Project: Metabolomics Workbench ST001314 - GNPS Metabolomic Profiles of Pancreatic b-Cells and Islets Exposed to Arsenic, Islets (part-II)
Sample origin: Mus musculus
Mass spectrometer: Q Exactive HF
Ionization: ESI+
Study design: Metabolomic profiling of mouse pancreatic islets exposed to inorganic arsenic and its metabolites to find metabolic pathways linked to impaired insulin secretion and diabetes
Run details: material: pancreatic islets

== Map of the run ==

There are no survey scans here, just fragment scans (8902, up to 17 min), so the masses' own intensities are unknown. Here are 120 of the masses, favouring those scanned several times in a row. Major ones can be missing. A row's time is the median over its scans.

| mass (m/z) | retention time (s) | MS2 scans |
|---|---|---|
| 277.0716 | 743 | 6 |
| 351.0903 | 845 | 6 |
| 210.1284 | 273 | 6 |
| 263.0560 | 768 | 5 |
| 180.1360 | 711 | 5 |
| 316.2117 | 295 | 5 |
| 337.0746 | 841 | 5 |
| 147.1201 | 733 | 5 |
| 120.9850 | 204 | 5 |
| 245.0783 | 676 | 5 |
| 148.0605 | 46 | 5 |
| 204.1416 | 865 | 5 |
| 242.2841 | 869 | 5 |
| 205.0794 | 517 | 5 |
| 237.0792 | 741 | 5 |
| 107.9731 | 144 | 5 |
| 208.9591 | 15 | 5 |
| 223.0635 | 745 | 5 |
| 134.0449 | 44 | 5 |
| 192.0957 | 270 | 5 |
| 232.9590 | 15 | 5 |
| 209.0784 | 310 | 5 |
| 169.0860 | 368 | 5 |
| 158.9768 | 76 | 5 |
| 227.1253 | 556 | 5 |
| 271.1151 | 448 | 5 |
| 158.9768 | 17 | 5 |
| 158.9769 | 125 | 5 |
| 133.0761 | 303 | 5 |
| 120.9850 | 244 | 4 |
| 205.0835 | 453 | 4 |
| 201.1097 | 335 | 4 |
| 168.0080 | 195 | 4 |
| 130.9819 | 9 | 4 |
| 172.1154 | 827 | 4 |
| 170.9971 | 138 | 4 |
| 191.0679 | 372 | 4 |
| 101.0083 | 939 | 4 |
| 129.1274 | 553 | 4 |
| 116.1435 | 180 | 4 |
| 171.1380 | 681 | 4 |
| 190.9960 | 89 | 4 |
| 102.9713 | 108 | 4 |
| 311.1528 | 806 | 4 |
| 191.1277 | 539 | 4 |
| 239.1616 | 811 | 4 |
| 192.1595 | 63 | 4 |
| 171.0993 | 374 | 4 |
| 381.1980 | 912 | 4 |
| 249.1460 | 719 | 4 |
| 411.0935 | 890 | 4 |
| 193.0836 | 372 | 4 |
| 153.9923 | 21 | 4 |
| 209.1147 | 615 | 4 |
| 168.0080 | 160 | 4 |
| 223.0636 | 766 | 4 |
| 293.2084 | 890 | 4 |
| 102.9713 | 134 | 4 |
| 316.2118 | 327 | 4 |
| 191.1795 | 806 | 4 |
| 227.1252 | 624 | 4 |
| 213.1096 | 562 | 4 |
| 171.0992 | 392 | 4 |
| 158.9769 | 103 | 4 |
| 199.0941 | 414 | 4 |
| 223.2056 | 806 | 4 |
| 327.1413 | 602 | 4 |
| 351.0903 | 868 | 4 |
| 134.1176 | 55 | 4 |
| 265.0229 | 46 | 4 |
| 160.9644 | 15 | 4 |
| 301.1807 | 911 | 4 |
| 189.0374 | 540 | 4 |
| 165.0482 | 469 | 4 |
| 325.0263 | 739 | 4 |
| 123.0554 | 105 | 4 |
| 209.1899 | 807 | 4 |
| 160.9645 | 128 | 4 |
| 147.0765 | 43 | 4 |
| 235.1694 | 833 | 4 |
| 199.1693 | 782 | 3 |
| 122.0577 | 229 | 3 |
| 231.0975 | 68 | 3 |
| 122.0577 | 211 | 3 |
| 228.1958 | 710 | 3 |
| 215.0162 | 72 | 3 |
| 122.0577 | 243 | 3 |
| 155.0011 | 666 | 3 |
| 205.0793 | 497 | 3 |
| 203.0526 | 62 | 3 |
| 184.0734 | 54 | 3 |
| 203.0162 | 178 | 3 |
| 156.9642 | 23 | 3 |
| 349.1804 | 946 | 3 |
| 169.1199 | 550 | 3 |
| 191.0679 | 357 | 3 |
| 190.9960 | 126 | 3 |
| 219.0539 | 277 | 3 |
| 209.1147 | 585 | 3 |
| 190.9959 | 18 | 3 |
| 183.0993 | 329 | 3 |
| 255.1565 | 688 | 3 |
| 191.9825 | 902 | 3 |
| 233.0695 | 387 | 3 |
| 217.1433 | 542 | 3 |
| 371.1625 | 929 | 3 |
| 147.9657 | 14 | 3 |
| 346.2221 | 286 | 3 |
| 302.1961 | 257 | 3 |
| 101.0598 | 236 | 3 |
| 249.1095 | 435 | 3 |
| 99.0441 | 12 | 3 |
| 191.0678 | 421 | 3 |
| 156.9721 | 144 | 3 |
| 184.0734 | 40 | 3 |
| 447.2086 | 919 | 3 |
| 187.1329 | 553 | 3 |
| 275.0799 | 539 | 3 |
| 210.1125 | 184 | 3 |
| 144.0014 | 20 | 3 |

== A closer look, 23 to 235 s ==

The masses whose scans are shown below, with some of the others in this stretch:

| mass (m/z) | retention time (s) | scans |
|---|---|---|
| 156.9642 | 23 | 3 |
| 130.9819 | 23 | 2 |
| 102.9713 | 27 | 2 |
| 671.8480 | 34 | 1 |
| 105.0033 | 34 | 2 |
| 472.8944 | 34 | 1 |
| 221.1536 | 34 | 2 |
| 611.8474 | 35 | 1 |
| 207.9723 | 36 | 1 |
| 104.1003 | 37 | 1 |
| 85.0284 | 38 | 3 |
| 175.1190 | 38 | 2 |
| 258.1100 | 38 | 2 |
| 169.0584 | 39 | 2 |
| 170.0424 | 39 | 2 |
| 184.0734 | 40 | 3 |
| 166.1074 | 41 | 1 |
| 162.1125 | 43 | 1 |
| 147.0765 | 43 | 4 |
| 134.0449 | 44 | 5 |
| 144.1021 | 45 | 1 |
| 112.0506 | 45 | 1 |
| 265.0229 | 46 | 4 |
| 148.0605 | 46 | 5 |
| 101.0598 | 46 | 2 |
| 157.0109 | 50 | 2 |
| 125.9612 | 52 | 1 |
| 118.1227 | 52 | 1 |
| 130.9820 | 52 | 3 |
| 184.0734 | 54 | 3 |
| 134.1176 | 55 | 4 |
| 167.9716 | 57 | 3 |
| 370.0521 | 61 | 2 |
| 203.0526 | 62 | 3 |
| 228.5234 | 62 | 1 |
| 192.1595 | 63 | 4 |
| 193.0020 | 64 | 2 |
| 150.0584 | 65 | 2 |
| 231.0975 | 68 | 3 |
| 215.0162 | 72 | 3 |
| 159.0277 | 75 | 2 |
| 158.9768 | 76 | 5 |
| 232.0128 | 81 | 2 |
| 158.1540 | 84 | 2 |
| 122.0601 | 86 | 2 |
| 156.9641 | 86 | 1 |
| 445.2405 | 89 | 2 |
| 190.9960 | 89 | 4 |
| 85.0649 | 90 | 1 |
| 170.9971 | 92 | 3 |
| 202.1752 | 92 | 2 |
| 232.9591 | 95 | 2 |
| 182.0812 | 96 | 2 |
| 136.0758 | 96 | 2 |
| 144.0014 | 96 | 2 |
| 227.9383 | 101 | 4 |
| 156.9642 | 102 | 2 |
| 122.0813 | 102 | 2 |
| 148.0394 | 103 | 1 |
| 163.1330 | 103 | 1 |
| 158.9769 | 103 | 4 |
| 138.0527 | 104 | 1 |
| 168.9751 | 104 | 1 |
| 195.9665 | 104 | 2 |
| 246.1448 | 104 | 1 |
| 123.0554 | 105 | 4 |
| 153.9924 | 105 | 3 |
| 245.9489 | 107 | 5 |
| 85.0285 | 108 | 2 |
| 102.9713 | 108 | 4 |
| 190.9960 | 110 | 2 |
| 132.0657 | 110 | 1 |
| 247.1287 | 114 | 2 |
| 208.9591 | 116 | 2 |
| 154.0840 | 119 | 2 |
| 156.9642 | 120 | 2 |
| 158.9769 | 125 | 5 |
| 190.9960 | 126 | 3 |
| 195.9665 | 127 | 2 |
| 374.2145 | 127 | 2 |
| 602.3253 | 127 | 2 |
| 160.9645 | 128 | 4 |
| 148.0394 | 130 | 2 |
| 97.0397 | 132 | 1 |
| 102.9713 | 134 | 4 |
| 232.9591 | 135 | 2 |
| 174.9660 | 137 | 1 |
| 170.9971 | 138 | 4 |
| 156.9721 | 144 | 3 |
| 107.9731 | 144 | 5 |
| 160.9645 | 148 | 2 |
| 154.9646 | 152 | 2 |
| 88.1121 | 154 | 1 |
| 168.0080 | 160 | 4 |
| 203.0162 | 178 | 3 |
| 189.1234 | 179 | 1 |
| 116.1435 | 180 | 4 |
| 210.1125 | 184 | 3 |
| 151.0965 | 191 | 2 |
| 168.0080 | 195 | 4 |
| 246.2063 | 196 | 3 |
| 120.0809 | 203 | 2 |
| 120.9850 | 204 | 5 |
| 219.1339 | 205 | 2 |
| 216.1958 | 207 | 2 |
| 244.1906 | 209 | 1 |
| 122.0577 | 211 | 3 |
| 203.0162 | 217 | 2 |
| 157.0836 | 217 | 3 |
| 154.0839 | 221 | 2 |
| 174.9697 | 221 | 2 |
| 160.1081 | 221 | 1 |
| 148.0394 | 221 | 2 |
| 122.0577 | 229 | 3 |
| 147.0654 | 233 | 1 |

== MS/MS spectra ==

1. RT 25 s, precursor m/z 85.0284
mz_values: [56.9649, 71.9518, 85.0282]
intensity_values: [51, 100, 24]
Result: Ion C4H5O2+, likely [M+H]+ of C4H4O2; structure open.

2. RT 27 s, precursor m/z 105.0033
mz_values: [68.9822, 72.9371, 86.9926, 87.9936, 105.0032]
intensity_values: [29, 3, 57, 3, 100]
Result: Likely magnesium adduct ion: MgCH5O4+. This scan alone may not settle the call. Confidence 0.90.

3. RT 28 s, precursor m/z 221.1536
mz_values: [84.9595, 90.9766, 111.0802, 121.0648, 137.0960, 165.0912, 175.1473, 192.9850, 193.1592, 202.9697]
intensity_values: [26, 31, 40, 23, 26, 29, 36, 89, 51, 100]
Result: Tentative composition C14H21O2+.

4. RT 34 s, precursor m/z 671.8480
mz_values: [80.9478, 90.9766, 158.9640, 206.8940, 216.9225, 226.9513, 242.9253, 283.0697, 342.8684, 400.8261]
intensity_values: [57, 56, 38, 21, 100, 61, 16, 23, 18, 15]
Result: Likely inorganic or metal-containing ion. Confidence 0.80.

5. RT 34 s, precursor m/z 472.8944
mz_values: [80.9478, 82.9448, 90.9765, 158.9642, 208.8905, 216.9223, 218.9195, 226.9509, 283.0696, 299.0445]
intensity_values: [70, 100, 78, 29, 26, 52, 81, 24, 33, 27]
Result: Likely inorganic or metal-containing ion. Confidence 0.65.

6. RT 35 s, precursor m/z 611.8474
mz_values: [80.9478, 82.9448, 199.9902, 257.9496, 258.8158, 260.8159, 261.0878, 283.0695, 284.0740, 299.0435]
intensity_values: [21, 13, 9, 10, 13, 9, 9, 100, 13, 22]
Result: Likely inorganic or metal-containing ion. Confidence 0.65.

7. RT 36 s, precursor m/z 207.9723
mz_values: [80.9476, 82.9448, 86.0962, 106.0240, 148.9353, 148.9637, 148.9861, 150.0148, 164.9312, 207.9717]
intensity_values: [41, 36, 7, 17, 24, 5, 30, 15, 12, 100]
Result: Likely inorganic or metal-containing ion. Confidence 0.65.

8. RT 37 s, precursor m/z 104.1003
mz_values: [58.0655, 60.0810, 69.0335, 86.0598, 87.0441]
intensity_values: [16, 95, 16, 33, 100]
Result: Unassigned.

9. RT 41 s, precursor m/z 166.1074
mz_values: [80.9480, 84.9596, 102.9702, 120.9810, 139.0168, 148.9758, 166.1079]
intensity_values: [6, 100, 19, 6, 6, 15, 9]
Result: Composition C6H16NO4+; not identified further. Another ion of the same compound would help confirm this. Some main peaks are unassigned, so the spectrum may be mixed.

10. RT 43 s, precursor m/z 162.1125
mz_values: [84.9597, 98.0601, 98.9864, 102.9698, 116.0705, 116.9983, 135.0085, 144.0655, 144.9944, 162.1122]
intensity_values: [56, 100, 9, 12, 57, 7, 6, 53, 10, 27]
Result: Tentative composition C7H16NO3+. This spectrum alone may not be enough to confirm it. Confidence 0.83.
Peak assignments: m/z 98.0601 C5H8NO+ | m/z 116.0705 C5H10NO2+ | m/z 162.1122 C7H16NO3+ precursor

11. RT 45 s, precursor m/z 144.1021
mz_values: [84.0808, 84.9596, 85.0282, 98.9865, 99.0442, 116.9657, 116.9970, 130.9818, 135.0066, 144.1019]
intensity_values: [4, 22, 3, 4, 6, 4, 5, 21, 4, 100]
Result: Tentative composition C7H14NO2+. This spectrum alone may not be enough to confirm it.

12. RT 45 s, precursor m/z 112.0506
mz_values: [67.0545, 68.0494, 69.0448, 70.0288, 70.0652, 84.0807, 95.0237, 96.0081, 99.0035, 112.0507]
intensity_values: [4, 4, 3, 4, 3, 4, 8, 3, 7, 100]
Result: Ion C4H6N3O+, likely [M+H]+ of C4H5N3O; structure open.

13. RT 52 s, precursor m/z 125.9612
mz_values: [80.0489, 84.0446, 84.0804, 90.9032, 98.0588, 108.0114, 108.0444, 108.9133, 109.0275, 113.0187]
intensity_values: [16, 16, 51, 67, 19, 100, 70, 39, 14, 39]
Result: No confident match or formula.

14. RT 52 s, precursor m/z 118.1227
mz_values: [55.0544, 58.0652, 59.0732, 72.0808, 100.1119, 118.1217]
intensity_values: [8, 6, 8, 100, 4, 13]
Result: Likely N,N-Diethylethanolamine, CCN(CC)CCO (C6H15NO, [M+H]+). Confidence 0.78. Likely class: Organonitrogen compounds.
Peak assignments: m/z 55.0544 C4H7+ | m/z 58.0652 C3H8N+ | m/z 72.0808 C4H10N+ | m/z 100.1119 C6H14N+ | m/z 118.1217 C6H16NO+ precursor
Ranked candidates for C6H15NO [M+H]+: N,N-Diethylethanolamine, CCN(CC)CCO (0.78) | none of these (0.22)

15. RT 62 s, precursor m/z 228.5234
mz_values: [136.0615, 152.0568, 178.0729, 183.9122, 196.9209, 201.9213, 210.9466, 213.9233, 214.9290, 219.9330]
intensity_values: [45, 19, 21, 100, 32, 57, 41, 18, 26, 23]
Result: Likely inorganic or metal-containing ion. Confidence 0.65.

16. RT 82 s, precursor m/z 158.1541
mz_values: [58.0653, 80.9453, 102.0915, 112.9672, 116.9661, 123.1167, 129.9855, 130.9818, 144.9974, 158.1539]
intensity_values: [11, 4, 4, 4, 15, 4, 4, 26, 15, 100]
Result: Ion C9H20NO+, likely [M+H]+ of C9H19NO; structure open.

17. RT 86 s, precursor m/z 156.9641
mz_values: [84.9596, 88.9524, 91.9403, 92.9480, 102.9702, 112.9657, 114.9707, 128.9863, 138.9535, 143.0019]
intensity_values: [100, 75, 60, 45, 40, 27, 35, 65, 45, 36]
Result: Likely inorganic or metal-containing ion. Confidence 0.80.

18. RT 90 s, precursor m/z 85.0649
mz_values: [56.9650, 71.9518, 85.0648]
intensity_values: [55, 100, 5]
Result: Tentative composition C5H9O+. This scan alone may not settle the call.

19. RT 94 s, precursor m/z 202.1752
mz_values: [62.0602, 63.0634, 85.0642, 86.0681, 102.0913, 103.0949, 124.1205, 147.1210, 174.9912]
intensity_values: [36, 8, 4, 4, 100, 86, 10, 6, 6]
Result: Unknown.

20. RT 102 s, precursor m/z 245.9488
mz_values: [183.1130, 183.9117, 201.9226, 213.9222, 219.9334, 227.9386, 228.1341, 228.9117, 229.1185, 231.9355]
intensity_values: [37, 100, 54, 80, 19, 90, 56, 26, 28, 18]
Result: Likely inorganic or metal-containing ion. Confidence 0.80.

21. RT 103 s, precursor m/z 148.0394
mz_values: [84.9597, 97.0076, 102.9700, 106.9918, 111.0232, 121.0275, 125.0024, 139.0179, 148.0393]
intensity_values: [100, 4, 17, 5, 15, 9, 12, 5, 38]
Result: Likely calcium adduct ion: CaC2H10N3O2+. Confidence 0.51.

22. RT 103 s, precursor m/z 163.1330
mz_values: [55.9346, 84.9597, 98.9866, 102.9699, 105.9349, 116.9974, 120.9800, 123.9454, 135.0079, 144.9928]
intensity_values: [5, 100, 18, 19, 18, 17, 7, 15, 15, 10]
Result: Likely inorganic or metal-containing ion. Confidence 0.80.

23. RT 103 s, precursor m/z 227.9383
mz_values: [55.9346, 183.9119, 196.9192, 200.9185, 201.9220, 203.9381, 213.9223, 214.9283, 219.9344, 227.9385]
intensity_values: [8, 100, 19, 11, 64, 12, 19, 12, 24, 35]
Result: Likely inorganic or metal-containing ion. Confidence 0.80.

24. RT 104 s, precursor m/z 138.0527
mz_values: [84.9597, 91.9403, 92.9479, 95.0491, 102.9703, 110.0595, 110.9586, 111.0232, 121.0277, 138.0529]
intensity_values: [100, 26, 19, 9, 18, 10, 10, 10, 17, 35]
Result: Tentative composition C5H9NNaO2+. Another ion of the same compound would help confirm this. Some main peaks are unassigned, so the spectrum may be mixed.

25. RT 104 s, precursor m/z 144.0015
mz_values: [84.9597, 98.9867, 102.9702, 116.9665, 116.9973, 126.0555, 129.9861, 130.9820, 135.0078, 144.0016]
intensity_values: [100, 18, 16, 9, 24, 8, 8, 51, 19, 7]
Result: Likely inorganic or metal-containing ion. Confidence 0.80.

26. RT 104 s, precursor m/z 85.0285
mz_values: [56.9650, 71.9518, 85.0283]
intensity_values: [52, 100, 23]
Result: Tentative composition C4H5O2+. This spectrum alone may not be enough to confirm it.

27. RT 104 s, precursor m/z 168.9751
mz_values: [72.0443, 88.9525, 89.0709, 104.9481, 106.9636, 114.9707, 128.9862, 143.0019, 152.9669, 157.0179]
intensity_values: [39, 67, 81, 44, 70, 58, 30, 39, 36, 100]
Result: Likely inorganic or metal-containing ion. Confidence 0.80.

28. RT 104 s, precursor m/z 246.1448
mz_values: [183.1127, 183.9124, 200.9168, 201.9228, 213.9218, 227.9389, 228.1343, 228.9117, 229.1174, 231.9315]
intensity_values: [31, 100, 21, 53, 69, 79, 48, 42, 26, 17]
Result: Tentative composition C10H20N3O4+. Another ion of the same compound would help confirm this. Some main peaks are unassigned, so the spectrum may be mixed.

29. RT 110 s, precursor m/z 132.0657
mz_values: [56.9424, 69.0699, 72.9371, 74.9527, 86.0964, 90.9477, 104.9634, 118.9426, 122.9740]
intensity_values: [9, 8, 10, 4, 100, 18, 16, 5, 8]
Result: Likely inorganic or metal-containing ion. Confidence 0.80.

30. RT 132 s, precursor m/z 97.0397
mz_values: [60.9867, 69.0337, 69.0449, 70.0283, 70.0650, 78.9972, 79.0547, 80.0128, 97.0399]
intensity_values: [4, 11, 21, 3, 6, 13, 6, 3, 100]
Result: Ion C4H5N2O+, likely [M+H]+ of C4H4N2O; structure open.

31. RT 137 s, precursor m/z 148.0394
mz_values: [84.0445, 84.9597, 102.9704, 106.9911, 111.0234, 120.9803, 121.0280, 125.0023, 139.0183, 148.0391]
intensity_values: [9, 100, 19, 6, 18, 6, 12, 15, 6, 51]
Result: Likely calcium adduct ion: CaC2H10N3O2+. Confidence 0.51.

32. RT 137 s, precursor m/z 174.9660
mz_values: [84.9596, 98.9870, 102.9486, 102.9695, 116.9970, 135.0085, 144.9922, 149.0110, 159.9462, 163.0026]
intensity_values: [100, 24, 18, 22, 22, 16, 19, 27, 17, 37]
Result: Likely inorganic or metal-containing ion. Confidence 0.80.

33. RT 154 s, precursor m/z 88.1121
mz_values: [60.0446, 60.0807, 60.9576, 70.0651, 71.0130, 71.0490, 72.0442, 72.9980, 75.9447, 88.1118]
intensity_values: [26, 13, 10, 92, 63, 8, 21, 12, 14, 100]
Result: Ion C5H14N+, likely [M+H]+ of C5H13N; structure open.

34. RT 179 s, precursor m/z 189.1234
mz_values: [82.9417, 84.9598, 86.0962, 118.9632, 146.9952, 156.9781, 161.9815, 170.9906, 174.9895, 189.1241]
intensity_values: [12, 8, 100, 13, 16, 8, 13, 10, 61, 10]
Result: Ion C8H17N2O3+, likely [M+H]+ of C8H16N2O3; structure open.

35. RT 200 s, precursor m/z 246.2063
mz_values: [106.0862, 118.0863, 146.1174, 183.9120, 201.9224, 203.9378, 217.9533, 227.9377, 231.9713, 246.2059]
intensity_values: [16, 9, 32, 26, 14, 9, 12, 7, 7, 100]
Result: Composition C13H28NO3+; not identified further. This scan alone may not settle the call.

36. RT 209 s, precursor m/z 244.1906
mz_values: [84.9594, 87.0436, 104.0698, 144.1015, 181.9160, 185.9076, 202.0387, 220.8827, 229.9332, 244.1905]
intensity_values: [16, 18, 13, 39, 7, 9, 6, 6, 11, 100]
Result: Ion C13H26NO3+, likely [M+H]+ of C13H25NO3; structure open.

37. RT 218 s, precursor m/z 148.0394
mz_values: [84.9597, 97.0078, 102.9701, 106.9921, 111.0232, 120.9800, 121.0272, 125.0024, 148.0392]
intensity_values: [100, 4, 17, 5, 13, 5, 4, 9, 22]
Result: Likely calcium adduct ion: CaC2H10N3O2+. Confidence 0.51.

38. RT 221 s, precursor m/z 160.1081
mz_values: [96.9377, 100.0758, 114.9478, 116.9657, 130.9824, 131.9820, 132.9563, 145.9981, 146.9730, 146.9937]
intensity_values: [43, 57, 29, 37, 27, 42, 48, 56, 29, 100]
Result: Unassigned.

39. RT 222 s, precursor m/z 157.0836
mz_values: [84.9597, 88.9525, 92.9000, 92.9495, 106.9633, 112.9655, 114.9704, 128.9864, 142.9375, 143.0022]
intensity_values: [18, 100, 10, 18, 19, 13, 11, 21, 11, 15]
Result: Tentative composition C6H14NaO3+. This spectrum alone may not be enough to confirm it. Some main peaks are unassigned, so the spectrum may be mixed.

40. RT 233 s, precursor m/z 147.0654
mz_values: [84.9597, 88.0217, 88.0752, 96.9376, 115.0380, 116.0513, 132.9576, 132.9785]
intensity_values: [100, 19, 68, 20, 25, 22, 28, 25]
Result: Composition C6H11O4+; not identified further. This scan alone may not settle the call. Some main peaks are unassigned, so the spectrum may be mixed.

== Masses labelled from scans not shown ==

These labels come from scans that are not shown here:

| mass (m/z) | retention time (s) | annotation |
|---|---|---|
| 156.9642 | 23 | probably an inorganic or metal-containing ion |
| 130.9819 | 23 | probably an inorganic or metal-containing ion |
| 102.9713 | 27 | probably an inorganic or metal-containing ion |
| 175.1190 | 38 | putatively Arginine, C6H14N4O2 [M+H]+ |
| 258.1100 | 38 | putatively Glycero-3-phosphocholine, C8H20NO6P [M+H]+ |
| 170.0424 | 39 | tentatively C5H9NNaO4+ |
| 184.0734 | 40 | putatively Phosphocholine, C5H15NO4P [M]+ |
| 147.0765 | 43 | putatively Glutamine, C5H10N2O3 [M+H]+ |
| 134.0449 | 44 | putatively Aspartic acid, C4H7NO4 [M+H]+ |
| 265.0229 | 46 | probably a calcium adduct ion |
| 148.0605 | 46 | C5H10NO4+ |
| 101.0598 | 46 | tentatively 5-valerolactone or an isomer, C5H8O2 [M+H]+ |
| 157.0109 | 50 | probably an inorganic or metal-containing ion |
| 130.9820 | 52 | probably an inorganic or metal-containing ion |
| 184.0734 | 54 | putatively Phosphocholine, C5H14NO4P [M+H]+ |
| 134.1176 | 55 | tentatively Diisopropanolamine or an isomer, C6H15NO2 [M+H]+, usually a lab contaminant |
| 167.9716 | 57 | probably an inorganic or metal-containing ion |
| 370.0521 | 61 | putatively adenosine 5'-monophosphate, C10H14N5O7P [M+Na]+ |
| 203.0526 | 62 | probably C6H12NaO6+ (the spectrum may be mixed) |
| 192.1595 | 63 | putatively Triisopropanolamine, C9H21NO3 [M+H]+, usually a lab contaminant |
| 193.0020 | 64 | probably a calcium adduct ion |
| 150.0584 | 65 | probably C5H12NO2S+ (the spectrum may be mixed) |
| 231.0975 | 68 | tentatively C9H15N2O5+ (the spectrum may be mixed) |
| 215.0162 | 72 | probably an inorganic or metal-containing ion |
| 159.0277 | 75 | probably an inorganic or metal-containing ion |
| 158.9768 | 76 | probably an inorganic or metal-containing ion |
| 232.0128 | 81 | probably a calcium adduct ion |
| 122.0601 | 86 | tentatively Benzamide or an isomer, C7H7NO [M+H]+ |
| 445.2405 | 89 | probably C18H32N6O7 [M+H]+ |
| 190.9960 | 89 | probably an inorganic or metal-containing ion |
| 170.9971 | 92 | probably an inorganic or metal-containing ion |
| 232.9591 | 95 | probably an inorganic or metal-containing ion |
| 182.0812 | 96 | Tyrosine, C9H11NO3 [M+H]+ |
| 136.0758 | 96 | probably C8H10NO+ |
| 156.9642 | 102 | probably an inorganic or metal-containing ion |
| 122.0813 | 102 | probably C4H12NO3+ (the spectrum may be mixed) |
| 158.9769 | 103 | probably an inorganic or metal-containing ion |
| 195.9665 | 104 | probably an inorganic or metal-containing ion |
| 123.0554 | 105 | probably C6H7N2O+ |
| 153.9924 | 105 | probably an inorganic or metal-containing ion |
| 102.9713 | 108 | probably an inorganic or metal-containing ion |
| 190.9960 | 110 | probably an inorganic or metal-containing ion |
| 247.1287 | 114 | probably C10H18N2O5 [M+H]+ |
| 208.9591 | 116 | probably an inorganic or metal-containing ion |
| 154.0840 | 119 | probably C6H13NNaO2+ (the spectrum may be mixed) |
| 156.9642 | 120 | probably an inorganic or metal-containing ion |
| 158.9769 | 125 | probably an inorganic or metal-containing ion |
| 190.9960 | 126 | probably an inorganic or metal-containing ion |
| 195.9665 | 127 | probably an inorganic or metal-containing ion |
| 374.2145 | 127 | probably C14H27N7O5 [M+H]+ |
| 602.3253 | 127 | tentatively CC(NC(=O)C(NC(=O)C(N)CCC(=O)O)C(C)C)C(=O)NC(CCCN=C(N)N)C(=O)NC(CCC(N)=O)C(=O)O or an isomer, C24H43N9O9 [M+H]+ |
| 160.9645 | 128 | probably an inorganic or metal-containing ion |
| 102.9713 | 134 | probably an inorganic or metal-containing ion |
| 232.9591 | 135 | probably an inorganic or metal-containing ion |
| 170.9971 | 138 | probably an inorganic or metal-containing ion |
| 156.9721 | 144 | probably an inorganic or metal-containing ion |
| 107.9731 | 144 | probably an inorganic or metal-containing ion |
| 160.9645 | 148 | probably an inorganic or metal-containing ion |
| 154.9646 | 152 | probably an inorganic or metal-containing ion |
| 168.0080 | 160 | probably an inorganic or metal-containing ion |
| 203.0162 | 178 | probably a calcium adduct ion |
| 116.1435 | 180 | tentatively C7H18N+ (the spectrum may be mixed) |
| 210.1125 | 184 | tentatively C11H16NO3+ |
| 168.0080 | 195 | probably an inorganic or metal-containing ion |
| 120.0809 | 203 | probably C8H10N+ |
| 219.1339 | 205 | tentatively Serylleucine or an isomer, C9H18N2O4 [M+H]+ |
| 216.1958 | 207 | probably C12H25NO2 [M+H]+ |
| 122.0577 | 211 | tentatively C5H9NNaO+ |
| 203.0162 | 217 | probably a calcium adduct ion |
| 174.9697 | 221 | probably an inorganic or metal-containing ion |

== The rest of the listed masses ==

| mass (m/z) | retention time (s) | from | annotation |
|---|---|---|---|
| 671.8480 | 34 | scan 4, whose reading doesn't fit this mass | unknown |
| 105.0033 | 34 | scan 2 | probably a magnesium adduct ion |
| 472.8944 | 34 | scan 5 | probably an inorganic or metal-containing ion |
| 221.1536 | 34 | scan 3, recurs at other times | tentatively C14H21O2+ (perhaps background, or a peak's tail) |
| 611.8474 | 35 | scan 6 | probably an inorganic or metal-containing ion |
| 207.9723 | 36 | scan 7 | probably an inorganic or metal-containing ion |
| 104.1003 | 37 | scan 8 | unknown |
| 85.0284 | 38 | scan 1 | probably C4H4O2 [M+H]+ |
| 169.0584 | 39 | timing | probably [M+Na]+ of the molecule that gives 147.0765 (putatively Glutamine) |
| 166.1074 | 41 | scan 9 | probably C6H16NO4+ (the spectrum may be mixed) |
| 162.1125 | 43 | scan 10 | tentatively C7H16NO3+ |
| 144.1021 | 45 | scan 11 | tentatively C7H14NO2+ |
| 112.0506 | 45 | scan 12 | probably C4H5N3O [M+H]+ |
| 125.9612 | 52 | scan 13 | unknown |
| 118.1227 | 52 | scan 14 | likely N,N-Diethylethanolamine, C6H15NO [M+H]+, usually a lab contaminant |
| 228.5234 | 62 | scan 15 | probably an inorganic or metal-containing ion |
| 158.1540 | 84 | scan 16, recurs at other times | probably C9H19NO [M+H]+ (perhaps background, or a peak's tail) |
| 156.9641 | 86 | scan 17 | probably an inorganic or metal-containing ion |
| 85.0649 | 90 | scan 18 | tentatively C5H9O+ |
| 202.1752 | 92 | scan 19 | unknown |
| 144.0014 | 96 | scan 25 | probably an inorganic or metal-containing ion |
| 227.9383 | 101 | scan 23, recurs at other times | probably an inorganic or metal-containing ion (perhaps background, or a peak's tail) |
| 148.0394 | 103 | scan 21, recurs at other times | probably a calcium adduct ion (perhaps background, or a peak's tail) |
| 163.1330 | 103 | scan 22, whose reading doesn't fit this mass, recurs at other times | unknown (perhaps background, or a peak's tail) |
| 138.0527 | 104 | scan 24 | tentatively C5H9NNaO2+ (the spectrum may be mixed) |
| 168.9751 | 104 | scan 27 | probably an inorganic or metal-containing ion |
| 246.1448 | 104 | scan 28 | tentatively C10H20N3O4+ (the spectrum may be mixed) |
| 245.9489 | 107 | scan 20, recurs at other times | probably an inorganic or metal-containing ion (perhaps background, or a peak's tail) |
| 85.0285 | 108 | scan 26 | tentatively C4H5O2+ |
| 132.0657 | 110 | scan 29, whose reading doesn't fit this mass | unknown |
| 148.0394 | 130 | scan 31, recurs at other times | probably a calcium adduct ion (perhaps background, or a peak's tail) |
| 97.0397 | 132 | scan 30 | probably C4H4N2O [M+H]+ |
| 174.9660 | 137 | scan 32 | probably an inorganic or metal-containing ion |
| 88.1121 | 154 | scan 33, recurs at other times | probably C5H13N [M+H]+ (perhaps background, or a peak's tail) |
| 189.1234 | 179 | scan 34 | probably C8H16N2O3 [M+H]+ |
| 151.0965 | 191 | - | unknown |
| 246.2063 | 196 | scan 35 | probably C13H28NO3+ |
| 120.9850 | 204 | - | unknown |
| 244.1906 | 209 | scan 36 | probably C13H25NO3 [M+H]+ |
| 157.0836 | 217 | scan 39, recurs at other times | tentatively C6H14NaO3+ (the spectrum may be mixed) (perhaps background, or a peak's tail) |
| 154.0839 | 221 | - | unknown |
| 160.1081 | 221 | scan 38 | unknown |
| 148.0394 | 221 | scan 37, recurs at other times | probably a calcium adduct ion (perhaps background, or a peak's tail) |
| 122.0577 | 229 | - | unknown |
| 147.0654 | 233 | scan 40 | probably C6H11O4+ (the spectrum may be mixed) |

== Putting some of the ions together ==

- At 43 s, 2 masses probably come from one molecule, putatively Glutamine (C5H10N2O3): 147.0765 [M+H]+ and 169.0584 [M+Na]+.